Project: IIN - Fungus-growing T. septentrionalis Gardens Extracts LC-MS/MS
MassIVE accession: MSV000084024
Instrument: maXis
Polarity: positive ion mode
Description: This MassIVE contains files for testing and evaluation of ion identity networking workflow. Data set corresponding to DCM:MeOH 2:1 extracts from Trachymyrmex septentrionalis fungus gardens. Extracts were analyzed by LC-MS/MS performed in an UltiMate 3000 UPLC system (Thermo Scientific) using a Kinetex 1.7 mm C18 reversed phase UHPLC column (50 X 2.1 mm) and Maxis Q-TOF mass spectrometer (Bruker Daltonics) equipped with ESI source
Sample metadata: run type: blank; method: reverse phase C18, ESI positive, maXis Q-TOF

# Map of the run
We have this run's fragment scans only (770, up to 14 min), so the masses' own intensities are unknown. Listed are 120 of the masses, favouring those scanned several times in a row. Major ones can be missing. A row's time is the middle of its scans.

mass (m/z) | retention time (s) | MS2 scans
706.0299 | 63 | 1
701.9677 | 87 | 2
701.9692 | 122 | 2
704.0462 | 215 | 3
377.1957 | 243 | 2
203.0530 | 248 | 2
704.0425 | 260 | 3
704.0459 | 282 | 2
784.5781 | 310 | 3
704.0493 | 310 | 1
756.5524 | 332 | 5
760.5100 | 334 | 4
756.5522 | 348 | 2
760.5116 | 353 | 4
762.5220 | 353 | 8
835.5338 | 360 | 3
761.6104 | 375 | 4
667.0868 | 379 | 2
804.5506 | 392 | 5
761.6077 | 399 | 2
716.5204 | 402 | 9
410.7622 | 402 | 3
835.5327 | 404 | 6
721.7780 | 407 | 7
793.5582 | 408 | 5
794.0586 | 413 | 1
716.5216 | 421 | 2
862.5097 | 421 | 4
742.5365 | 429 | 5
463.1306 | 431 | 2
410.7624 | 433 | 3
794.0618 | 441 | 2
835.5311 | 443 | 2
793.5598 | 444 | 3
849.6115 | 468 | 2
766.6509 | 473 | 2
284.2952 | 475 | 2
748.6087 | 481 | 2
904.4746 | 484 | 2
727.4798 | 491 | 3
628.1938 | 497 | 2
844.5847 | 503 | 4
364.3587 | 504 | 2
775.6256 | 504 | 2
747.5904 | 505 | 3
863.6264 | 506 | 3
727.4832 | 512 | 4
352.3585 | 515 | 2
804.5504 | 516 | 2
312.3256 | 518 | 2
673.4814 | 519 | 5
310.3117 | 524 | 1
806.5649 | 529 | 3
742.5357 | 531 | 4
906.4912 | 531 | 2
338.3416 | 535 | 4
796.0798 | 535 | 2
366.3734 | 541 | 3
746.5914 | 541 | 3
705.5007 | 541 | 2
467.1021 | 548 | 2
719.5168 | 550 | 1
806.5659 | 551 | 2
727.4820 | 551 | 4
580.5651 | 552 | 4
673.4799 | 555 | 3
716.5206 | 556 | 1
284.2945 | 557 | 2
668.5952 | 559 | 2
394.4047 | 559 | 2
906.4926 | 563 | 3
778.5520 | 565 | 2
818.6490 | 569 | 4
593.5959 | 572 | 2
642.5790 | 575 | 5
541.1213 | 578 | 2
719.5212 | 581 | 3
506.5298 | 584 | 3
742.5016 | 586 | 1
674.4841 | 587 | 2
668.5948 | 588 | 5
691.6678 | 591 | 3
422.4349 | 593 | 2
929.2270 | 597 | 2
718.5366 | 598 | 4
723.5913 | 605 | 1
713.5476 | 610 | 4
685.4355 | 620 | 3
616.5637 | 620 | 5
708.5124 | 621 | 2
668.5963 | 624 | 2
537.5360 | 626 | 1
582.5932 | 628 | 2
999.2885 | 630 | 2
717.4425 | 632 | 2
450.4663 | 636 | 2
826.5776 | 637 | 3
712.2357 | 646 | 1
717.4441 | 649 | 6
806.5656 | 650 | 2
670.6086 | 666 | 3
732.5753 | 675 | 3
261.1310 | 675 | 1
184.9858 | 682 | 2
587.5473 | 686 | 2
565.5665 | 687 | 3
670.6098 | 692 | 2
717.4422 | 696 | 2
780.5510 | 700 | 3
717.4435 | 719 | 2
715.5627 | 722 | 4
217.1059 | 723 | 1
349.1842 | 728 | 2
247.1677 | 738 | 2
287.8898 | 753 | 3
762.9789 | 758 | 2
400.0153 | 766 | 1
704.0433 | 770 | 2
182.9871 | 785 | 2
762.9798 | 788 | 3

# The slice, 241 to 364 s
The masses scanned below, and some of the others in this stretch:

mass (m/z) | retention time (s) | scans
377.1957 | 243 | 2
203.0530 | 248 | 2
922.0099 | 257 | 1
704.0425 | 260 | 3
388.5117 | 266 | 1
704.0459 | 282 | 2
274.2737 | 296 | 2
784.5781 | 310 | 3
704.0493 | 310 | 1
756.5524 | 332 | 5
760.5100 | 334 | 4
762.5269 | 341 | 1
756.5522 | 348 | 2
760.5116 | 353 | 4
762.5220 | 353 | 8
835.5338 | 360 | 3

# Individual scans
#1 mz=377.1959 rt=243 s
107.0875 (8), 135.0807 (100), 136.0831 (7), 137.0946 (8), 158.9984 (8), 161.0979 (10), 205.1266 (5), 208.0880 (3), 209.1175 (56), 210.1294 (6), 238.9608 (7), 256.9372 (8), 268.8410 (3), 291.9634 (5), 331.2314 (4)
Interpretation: Likely Bisphenol A bis(2,3-dihydroxypropyl) ether, CC(C)(c1ccc(OCC(O)CO)cc1)c1ccc(OCC(O)CO)cc1 (C21H28O6, [M+H]+). A better scan would help confirm this.
Candidates for C21H28O6 [M+H]+, with the chance of each:
- Bisphenol A bis(2,3-dihydroxypropyl) ether, CC(C)(c1ccc(OCC(O)CO)cc1)c1ccc(OCC(O)CO)cc1: 0.78
- other: 0.22
Annotated peaks:
- 209.1175 = C12H17O3+ (piece *C(C)(C)c1ccc(OCC(O)CO)cc1)
- 135.0807 = C9H11O+

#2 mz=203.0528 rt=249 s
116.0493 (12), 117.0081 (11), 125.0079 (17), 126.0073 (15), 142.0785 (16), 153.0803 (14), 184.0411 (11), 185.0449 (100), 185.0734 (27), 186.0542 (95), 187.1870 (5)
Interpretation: Ion formula C12H11OS+; adduct and structure open. A better scan would help confirm this. Some main peaks are unassigned, so the spectrum may be mixed.

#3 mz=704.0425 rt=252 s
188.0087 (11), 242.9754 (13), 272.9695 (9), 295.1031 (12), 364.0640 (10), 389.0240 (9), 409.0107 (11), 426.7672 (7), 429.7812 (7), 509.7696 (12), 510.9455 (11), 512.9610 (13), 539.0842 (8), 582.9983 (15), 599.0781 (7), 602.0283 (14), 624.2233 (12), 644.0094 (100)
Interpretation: Formula C19H21ClF3N3O20 ([M+H]+), rings plus double bonds: 9. No structure assigned.
Annotated peaks:
- 599.0781 = C17H22F3N2O18+

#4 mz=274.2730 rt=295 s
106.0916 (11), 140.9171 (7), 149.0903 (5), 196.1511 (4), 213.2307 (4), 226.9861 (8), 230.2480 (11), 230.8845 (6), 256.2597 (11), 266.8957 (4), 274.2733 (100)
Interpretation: Best ion formula, uncertain: C16H36NO2+.

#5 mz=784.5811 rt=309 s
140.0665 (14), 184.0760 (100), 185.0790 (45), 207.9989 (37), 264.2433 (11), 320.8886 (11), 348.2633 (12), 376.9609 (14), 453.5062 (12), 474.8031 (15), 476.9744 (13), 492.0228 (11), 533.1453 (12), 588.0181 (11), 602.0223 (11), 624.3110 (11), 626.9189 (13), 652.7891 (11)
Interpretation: Probably PC 36:3, C44H82NO8P, as [M+H]+.

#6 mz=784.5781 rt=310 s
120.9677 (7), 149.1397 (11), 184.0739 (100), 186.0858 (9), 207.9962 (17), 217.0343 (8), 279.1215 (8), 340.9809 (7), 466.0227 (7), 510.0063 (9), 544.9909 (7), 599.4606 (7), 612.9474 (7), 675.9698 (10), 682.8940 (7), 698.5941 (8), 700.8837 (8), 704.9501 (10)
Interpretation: A weak lead: PC 36:3, C44H82NO8P, [M+H]+.
Annotated peaks:
- 599.4606 = C31H68O8P+
- 279.1215 = C15H19O5+
- 184.0739 = C5H15NO4P+
- 120.9677 = C2H2O4P+

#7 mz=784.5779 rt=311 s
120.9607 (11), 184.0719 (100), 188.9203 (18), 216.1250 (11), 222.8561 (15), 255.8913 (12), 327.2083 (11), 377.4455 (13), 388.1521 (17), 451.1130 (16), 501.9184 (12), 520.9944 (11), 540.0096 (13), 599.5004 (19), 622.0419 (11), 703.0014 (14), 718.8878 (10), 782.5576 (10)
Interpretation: Best ion formula, uncertain: C44H83NO8P+. A better scan would help confirm this.

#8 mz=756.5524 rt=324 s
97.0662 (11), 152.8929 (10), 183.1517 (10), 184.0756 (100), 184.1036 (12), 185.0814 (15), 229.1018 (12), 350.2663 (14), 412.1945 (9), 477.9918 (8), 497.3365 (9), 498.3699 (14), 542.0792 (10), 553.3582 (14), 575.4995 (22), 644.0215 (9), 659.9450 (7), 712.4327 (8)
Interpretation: Probably PC 34:3, C42H78NO8P, as [M+H]+.
Annotated peaks:
- 498.3699 = C28H53NO4P+
- 497.3365 = C28H50O5P+
- 229.1018 = C18H13+
- 184.0756 = C12H10NO+

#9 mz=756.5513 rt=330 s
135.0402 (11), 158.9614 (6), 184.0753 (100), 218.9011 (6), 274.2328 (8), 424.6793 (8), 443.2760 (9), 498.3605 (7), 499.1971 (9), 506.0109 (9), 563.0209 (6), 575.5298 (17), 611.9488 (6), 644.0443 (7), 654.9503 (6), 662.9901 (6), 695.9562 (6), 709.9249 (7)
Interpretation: PC 34:3, C42H78NO8P, [M+H]+; phosphatidylcholine by its class-specific fragments. Sum composition; the individual chains are not resolved.
Annotated peaks:
- 443.2760 = C20H44O8P+
- 184.0753 = C12H10NO+

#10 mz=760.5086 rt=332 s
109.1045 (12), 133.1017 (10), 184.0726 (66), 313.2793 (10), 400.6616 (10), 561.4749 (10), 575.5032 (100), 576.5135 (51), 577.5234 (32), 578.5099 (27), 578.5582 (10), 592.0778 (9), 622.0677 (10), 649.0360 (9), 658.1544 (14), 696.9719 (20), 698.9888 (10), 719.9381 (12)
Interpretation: Lipid: PS 34:2 (C40H74NO10P, [M+H]+).
Annotated peaks:
- 577.5234 = C37H69O4+
- 576.5135 = C33H71NO4P+
- 575.5032 = C37H67O4+
- 133.1017 = C10H13+

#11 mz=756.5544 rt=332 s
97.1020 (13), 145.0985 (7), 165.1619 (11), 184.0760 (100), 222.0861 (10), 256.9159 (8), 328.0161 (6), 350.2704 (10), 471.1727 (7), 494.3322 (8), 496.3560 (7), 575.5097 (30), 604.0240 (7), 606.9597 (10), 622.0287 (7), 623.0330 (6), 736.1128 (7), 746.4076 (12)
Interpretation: C42H79NO8P+; most likely C42H78NO8P as [M+H]+. No structure assigned. Likely class: Glycerophospholipids.
Annotated peaks:
- 496.3560 = C28H51NO4P+
- 350.2704 = C21H36NO3+
- 184.0760 = C12H10NO+
- 97.1020 = C7H13+

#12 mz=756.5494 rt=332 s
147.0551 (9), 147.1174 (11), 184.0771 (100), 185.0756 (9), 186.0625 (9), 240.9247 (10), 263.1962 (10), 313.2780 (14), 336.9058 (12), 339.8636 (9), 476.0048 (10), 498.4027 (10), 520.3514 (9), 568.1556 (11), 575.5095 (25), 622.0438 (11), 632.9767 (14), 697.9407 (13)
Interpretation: Probably PC 34:3, C42H78NO8P, as [M+H]+.
Annotated peaks:
- 498.4027 = C29H57NO3P+
- 184.0771 = C12H10NO+
- 147.1174 = C11H15+

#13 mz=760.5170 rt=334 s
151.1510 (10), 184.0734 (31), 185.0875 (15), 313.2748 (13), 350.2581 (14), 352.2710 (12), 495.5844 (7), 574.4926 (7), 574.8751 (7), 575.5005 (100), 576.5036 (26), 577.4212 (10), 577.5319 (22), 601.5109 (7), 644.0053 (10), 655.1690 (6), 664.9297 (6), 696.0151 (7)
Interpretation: A weak lead: PS 34:2, C40H74NO10P, [M+H]+.
Annotated peaks:
- 575.5005 = C37H67O4+
- 574.4926 = C33H69NO4P+
- 352.2710 = C17H38NO6+
- 313.2748 = C19H37O3+
- 184.0734 = C5H15NO4P+

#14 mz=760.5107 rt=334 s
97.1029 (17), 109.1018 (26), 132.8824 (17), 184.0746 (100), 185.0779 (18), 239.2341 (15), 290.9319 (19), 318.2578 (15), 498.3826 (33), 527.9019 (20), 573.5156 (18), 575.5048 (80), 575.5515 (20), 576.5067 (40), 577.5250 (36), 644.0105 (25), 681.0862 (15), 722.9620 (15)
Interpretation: Fragments are those of a phosphatidylserine. Mass fits PS 34:2, C40H74NO10P, as [M+H]+.
Annotated peaks:
- 575.5048 = C37H67O4+
- 109.1018 = C8H13+

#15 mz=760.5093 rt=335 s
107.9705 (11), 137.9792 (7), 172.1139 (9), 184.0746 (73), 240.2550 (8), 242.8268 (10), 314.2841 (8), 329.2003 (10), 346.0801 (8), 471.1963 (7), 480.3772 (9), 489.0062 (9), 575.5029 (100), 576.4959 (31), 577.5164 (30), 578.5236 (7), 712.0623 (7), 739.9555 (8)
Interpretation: PS 34:2, C40H74NO10P, [M+H]+; phosphatidylserine by its class-specific fragments.
Annotated peaks:
- 577.5164 = C37H69O4+
- 576.4959 = C36H66NO4+
- 575.5029 = C37H67O4+
- 480.3772 = C25H55NO5P+
- 314.2841 = C22H36N+

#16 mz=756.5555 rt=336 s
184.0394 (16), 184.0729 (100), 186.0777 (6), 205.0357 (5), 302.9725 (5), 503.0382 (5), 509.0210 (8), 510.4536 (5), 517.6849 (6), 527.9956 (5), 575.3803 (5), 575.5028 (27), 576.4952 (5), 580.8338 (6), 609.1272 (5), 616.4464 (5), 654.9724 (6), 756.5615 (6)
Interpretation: Lipid: PC 34:3 (C42H78NO8P, [M+H]+).
Annotated peaks:
- 756.5615 = precursor
- 575.5028 = C37H67O4+
- 510.4536 = C31H60NO4+
- 184.0729 = C5H15NO4P+
- 184.0394 = C11H6NO2+

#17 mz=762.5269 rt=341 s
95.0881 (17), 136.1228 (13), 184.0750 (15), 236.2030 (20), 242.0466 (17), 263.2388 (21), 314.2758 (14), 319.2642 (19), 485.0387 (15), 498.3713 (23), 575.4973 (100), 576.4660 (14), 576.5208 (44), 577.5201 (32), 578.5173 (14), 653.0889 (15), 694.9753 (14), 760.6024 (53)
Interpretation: phosphatidylserine; PS 34:1; C40H76NO10P; [M+H]+.
Annotated peaks:
- 578.5173 = C36H68NO4+
- 577.5201 = C37H69O4+
- 576.5208 = C33H70NO6+
- 498.3713 = C28H53NO4P+
- 319.2642 = C21H35O2+
- 263.2388 = C18H31O+
- 242.0466 = C13H8NO4+

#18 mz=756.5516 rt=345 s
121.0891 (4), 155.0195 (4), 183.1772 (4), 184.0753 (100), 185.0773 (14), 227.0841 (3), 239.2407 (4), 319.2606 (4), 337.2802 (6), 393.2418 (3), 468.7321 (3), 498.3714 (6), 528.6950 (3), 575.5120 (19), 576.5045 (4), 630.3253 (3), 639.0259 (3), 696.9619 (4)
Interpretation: Lipid: PC 34:3 (C42H78NO8P, [M+H]+).
Annotated peaks:
- 498.3714 = C28H53NO4P+
- 184.0753 = C12H10NO+

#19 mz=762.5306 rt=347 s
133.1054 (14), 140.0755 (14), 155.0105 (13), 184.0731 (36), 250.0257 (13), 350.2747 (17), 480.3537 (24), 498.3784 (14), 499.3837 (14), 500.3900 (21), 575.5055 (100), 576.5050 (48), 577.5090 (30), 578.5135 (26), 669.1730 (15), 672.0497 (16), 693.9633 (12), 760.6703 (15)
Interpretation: C40H77NO10P+; most likely C40H76NO10P as [M+H]+. No structure assigned. Likely class: Glycerophospholipids.
Annotated peaks:
- 578.5135 = C36H68NO4+
- 575.5055 = C37H67O4+
- 498.3784 = C28H52NO6+
- 250.0257 = C11H9NO4P+
- 184.0731 = C5H15NO4P+
- 155.0105 = C3H8O5P+

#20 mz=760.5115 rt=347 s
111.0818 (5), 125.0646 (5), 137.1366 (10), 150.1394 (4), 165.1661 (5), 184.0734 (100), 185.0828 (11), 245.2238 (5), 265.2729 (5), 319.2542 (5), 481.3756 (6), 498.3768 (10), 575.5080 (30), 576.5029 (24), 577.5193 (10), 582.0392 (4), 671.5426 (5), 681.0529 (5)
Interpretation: Fragments are those of a phosphatidylserine. Mass fits PS 34:2, C40H74NO10P, as [M+H]+. Only the total of carbons and double bonds is known.
Annotated peaks:
- 577.5193 = C37H69O4+
- 498.3768 = C28H52NO6+

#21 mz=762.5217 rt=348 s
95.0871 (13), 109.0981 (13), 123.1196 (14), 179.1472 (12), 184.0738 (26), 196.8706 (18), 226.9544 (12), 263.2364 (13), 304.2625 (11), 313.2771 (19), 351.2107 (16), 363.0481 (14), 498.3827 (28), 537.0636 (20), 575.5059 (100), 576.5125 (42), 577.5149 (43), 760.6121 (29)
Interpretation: Probably PS 34:1, C40H76NO10P, as [M+H]+.
Annotated peaks:
- 576.5125 = C33H71NO4P+
- 575.5059 = C37H67O4+
- 304.2625 = C20H34NO+
- 263.2364 = C18H31O+
- 184.0738 = C5H15NO4P+

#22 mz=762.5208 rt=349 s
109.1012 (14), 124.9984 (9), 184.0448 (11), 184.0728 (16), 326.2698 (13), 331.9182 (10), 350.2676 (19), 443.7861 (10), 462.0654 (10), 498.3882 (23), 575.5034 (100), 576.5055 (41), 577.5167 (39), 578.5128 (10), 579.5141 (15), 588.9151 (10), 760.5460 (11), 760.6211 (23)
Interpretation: A weak lead: PS 34:1, C40H76NO10P, [M+H]+.
Annotated peaks:
- 577.5167 = C37H69O4+
- 575.5034 = C37H67O4+
- 498.3882 = C25H57NO6P+
- 350.2676 = C21H36NO3+
- 326.2698 = C19H36NO3+
- 184.0728 = C5H15NO4P+
- 184.0448 = C4H10NO7+
- 124.9984 = C2H6O4P+
- 109.1012 = C8H13+

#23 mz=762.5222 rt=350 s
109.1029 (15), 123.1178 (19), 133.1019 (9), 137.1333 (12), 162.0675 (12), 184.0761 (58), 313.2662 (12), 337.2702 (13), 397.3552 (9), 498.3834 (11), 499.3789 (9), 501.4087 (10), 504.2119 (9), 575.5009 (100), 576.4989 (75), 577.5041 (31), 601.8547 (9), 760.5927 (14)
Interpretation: Probably PS 34:2, C40H74NO10P, as [M+H]+. What was isolated is the M+2 isotope of that ion.

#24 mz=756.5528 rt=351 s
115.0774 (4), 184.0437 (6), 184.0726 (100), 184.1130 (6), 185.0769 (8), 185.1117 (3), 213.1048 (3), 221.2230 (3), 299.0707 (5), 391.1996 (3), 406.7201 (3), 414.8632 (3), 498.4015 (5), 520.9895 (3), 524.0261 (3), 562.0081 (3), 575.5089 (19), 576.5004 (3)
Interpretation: PC 34:3, C42H78NO8P, [M+H]+; phosphatidylcholine by its class-specific fragments.
Annotated peaks:
- 184.1130 = C13H14N+
- 184.0726 = C5H15NO4P+

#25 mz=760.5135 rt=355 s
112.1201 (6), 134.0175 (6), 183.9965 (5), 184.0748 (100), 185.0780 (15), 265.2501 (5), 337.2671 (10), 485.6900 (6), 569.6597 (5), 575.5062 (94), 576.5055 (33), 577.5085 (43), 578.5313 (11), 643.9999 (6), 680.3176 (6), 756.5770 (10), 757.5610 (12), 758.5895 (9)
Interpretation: PS 34:2, C40H74NO10P, [M+H]+; phosphatidylserine by its class-specific fragments. Only the total of carbons and double bonds is known.
Annotated peaks:
- 575.5062 = C37H67O4+

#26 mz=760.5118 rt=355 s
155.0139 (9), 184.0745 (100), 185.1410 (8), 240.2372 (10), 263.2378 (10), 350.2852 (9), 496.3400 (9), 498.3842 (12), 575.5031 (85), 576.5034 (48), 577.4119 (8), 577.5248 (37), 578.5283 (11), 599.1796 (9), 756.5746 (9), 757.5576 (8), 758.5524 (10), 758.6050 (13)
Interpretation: Lipid: PS 34:2 (C40H74NO10P, [M+H]+).
Annotated peaks:
- 577.4119 = C34H57O7+
- 575.5031 = C37H67O4+
- 496.3400 = C24H51NO7P+
- 350.2852 = C25H36N+
- 263.2378 = C18H31O+

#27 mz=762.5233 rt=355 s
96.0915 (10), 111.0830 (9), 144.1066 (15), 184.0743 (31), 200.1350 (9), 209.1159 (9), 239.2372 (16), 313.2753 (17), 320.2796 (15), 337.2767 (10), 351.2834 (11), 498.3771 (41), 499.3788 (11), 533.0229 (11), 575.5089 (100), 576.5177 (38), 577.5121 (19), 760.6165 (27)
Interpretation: Best ion formula, uncertain: C40H77NO10P+.
Annotated peaks:
- 576.5177 = C33H70NO6+
- 498.3771 = C28H52NO6+
- 320.2796 = C17H38NO4+
- 313.2753 = C19H37O3+
- 239.2372 = C16H31O+
- 209.1159 = C12H17O3+

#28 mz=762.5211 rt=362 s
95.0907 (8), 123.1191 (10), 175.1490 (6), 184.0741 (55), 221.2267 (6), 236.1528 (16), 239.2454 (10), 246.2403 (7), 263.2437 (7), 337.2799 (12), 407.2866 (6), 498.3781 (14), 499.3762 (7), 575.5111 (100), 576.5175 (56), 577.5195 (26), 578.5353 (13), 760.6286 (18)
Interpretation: Best ion formula, uncertain: C40H77NO10P+. Likely class: Glycerophospholipids.
Annotated peaks:
- 576.5175 = C33H70NO6+
- 499.3762 = C25H56O7P+
- 498.3781 = C28H52NO6+
- 221.2267 = C16H29+
- 175.1490 = C13H19+

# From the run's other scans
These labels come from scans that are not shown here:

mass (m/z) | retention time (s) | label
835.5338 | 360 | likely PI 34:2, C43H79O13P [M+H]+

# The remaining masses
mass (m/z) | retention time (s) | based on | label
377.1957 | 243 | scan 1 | likely Bisphenol A bis(2,3-dihydroxypropyl) ether, C21H28O6 [M+H]+, usually a lab contaminant
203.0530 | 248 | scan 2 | probably C12H11OS+ (the spectrum may be mixed)
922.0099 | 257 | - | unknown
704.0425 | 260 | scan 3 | probably C19H21ClF3N3O20 [M+H]+
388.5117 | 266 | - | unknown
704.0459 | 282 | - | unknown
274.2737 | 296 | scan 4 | tentatively C16H36NO2+
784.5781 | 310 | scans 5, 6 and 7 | likely PC 36:3, C44H82NO8P [M+H]+
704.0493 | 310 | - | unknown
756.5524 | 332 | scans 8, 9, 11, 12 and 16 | likely PC 34:3, C42H78NO8P [M+H]+
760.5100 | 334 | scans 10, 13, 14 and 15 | PS 34:2, C40H74NO10P [M+H]+
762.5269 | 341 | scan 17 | PS 34:1, C40H76NO10P [M+H]+
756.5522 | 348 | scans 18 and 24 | PC 34:3, C42H78NO8P [M+H]+
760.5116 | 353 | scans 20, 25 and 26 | PS 34:2, C40H74NO10P [M+H]+
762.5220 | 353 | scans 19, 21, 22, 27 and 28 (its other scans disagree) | likely PS 34:1, C40H76NO10P [M+H]+